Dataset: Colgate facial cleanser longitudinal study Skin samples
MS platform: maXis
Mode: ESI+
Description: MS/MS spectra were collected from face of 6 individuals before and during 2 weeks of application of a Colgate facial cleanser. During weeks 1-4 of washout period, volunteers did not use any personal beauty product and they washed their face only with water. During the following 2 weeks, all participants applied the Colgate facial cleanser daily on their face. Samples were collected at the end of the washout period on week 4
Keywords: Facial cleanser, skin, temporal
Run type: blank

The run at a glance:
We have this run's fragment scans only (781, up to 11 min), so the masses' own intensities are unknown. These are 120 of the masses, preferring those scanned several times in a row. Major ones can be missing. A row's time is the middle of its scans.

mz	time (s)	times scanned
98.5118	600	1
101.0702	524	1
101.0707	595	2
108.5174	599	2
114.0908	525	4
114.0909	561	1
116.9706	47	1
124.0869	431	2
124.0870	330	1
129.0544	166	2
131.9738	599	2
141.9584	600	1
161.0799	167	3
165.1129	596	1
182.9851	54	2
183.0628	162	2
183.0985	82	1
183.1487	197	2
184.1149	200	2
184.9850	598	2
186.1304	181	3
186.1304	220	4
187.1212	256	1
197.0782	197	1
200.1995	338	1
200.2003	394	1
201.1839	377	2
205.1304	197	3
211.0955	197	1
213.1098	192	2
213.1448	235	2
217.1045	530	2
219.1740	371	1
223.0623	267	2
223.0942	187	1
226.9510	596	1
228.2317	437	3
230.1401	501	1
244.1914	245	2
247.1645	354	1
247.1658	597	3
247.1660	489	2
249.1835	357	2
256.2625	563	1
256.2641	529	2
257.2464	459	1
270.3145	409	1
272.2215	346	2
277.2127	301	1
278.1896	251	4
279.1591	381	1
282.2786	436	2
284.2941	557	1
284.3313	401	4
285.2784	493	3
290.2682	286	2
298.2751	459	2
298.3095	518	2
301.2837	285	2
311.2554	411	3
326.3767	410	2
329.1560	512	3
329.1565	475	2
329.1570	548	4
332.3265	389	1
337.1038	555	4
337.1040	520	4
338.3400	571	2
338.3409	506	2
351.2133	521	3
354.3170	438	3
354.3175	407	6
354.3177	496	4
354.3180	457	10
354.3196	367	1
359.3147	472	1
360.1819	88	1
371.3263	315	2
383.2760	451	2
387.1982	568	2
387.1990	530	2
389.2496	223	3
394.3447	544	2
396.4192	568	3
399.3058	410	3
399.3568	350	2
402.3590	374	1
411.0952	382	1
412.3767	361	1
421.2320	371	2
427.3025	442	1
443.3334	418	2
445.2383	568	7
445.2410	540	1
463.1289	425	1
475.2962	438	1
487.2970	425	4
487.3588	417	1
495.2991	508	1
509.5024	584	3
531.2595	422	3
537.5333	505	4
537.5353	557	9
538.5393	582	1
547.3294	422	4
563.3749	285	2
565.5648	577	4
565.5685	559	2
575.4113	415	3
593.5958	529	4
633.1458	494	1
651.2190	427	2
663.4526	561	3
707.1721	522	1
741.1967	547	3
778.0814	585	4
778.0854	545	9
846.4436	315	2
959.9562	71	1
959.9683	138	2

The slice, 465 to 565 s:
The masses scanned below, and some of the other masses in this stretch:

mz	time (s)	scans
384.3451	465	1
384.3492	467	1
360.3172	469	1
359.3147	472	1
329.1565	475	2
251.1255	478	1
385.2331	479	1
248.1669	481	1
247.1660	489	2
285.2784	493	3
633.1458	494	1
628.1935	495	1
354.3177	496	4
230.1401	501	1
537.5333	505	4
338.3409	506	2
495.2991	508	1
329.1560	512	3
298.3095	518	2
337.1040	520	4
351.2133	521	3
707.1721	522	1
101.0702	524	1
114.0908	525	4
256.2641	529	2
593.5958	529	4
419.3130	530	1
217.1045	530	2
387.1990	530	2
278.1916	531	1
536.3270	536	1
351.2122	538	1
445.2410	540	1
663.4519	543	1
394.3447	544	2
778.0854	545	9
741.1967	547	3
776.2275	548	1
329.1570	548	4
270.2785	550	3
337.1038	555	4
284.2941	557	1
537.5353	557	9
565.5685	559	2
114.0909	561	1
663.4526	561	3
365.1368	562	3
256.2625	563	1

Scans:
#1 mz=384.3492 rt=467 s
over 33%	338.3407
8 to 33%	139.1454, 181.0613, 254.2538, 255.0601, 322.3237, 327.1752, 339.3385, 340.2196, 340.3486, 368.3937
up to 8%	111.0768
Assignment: Composition C23H46NO3+; not identified further. This scan alone may not settle the call.

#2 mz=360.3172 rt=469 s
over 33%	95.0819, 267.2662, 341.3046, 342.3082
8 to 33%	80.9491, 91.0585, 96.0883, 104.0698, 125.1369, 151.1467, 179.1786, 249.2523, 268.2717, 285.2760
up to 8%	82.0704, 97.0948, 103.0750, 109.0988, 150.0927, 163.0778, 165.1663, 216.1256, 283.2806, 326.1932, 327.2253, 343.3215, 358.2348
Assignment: Tentatively the lipid MG 18:0 (C21H42O4, [M+H]+). What was isolated is the M+1 isotope of that ion. Estimated probability 0.61.

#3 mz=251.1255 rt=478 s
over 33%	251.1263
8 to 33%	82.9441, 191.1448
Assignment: Best ion formula, uncertain: C14H19O4+. This scan alone may not settle the call.

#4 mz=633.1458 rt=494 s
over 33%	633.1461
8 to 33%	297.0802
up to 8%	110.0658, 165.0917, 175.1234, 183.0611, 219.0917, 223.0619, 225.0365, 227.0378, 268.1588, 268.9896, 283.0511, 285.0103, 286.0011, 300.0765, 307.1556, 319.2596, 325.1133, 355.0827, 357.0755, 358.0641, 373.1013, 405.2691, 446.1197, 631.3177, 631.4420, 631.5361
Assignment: Best ion formula, uncertain: C27H30NaO16+. This ion alone may not settle the call. Estimated probability 0.63.
Peak assignments: 633.1461: C27H30NaO16+ precursor; 373.1013: C21H18NaO5+; 357.0755: C20H14NaO5+; 325.1133: C12H21O10+; 307.1556: C17H23O5+; 285.0103: C7H9O12+; 268.9896: C8H6NaO9+; 227.0378: C6H11O9+; 225.0365: C8H10NaO6+; 183.0611: C7H12NaO4+; 165.0917: C10H13O2+

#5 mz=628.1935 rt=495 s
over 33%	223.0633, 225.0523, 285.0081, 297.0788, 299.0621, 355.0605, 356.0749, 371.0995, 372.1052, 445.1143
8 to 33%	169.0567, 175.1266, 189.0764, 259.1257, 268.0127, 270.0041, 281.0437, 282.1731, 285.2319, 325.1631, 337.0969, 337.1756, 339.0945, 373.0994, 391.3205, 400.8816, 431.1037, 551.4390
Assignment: Reads as siloxane background ion. This scan alone may not settle the call. Estimated probability 0.93.

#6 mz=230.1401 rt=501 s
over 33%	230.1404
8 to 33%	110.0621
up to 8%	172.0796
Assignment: Best ion formula, uncertain: C12H16N5+. This ion alone may not settle the call.

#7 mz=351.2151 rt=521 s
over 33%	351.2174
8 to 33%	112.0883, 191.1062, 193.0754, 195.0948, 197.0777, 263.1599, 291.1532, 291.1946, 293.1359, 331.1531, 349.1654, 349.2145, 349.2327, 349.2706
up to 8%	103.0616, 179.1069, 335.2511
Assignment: Best ion formula, uncertain: C20H31O5+. This spectrum alone may not be enough to confirm it.

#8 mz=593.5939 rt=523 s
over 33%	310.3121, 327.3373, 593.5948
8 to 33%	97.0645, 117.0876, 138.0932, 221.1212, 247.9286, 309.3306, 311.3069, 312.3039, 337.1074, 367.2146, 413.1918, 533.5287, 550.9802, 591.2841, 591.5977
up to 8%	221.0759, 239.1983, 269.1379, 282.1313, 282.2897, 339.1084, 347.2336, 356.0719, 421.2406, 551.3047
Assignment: Best ion formula, uncertain: C38H77N2O2+. Estimated probability 0.57.
Peak assignments: 593.5948: C38H77N2O2+ precursor; 533.5287: C36H69O2+; 327.3373: C20H43N2O+; 311.3069: C19H39N2O+; 310.3121: C20H40NO+; 239.1983: C15H27O2+; 97.0645: C6H9O+
Possible structures for C38H76N2O2 [M+H]+ (probability): CCCCCCCCCCCCCCCCCC(=O)NCCNC(=O)CCCCCCCCCCCCCCCCC (38%); none of these (62%)

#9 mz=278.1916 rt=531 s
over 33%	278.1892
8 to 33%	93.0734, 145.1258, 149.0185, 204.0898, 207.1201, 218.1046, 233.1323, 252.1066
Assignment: Best ion formula, uncertain: C20H24N+. This scan alone may not settle the call.

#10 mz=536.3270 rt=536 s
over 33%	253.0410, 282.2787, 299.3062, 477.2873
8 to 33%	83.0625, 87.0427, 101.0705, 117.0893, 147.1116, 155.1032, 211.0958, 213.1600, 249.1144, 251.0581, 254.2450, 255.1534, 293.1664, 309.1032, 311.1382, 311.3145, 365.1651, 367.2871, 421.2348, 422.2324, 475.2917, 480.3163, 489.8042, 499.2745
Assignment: Low-mass fragments fit 147.1116 C6H15N2O2+, 101.0705 C4H9N2O+, 87.0427 C4H7O2+. No formula scored well. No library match.

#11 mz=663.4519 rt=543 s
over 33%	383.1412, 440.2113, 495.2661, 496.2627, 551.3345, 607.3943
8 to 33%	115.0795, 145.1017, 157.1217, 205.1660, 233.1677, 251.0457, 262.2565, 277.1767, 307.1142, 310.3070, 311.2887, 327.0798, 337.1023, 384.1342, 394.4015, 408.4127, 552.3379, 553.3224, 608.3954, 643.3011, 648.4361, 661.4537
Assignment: Tentatively Tris(2,4-di-tert-butylphenyl)phosphate, CC(C)(C)c1ccc(OP(=O)(Oc2ccc(C(C)(C)C)cc2C(C)(C)C)Oc2ccc(C(C)(C)C)cc2C(C)(C)C)c(C(C)(C)C)c1 or a related isomer (C42H63O4P, [M+H]+).

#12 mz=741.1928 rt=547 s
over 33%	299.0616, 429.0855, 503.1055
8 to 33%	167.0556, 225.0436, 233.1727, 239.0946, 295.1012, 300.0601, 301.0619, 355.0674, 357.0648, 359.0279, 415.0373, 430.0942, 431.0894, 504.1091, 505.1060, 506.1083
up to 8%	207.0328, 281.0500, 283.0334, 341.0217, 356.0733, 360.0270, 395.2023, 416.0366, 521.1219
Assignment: Reads as siloxane background ion. Estimated probability 0.95.

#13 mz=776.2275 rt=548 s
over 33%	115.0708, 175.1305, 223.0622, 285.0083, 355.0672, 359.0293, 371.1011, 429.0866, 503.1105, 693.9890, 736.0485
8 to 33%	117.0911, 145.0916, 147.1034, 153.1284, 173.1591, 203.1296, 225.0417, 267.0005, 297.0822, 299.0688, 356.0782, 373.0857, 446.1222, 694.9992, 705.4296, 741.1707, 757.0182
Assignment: Reads as siloxane background ion. This scan alone may not settle the call. Estimated probability 0.93.

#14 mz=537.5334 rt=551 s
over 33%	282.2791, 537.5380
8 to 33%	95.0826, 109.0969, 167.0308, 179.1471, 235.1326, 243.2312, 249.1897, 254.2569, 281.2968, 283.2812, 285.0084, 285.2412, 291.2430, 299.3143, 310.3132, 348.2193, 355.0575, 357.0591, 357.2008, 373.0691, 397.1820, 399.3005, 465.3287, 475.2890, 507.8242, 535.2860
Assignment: Best ion formula, uncertain: C34H69N2O2+.

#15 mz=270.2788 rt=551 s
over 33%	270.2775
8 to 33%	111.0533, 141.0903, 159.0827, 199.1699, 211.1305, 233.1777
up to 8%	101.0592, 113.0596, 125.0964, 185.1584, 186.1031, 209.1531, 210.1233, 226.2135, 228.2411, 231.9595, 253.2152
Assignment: Best ion formula, uncertain: C17H36NO+. This scan alone may not settle the call.

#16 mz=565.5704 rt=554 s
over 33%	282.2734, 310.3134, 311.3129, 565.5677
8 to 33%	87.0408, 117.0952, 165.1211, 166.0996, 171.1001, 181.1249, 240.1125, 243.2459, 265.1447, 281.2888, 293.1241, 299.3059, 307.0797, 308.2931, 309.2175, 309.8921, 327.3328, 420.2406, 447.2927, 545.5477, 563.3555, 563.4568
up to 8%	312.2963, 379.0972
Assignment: Composition C36H73N2O2+; not identified further. This scan alone may not settle the call. Some main peaks are unassigned, so the spectrum may be mixed.

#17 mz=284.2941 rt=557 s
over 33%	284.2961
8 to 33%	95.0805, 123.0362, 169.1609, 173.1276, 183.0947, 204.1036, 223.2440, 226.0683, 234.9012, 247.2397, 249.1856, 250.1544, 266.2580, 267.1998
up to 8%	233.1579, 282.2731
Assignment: Best ion formula, uncertain: C18H38NO+.

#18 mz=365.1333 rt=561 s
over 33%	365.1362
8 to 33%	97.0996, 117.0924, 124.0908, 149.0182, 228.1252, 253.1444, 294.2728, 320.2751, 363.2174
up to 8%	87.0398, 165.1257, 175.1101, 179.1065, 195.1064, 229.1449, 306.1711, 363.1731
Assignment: Best ion formula, uncertain: C20H22NaO5+. This ion alone may not settle the call.

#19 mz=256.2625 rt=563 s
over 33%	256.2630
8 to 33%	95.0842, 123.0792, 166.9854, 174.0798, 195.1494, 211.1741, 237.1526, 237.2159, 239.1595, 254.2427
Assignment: Composition C16H34NO+; not identified further. This scan alone may not settle the call.

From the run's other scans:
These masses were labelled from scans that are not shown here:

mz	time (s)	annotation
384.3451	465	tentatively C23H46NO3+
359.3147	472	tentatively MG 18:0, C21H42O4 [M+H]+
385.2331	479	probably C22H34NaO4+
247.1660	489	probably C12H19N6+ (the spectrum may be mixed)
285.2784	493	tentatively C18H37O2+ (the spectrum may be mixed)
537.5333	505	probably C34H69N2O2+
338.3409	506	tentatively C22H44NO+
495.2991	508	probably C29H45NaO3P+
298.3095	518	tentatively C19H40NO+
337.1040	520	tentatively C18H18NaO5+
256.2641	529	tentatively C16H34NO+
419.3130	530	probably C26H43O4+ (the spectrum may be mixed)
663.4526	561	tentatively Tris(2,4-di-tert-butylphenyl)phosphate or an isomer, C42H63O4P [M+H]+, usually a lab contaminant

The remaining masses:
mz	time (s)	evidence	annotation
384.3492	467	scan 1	probably C23H46NO3+
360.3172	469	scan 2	perhaps an isotope peak of C21H43O4+
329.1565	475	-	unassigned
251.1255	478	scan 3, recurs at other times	tentatively C14H19O4+ (perhaps background, or a peak's tail)
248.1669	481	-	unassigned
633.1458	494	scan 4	tentatively C27H30NaO16+
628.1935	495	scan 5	probably a siloxane background ion
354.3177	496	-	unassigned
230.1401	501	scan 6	tentatively C12H16N5+
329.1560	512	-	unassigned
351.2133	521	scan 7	tentatively C20H31O5+
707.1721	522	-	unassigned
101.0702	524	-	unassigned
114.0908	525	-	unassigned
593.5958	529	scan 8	tentatively C38H77N2O2+
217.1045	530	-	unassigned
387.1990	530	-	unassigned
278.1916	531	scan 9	tentatively C20H24N+
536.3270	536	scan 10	unassigned
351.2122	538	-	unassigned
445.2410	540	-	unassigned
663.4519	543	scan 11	tentatively Tris(2,4-di-tert-butylphenyl)phosphate or an isomer, C42H63O4P [M+H]+, usually a lab contaminant
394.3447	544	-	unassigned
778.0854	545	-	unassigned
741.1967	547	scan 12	probably a siloxane background ion
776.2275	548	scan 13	probably a siloxane background ion
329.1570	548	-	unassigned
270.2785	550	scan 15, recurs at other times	tentatively C17H36NO+ (perhaps background, or a peak's tail)
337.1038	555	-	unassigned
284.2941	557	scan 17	tentatively C18H38NO+
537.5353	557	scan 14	tentatively C34H69N2O2+
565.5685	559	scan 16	probably C36H73N2O2+ (the spectrum may be mixed)
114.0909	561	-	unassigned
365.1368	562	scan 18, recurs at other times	tentatively C20H22NaO5+ (perhaps background, or a peak's tail)
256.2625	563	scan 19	probably C16H34NO+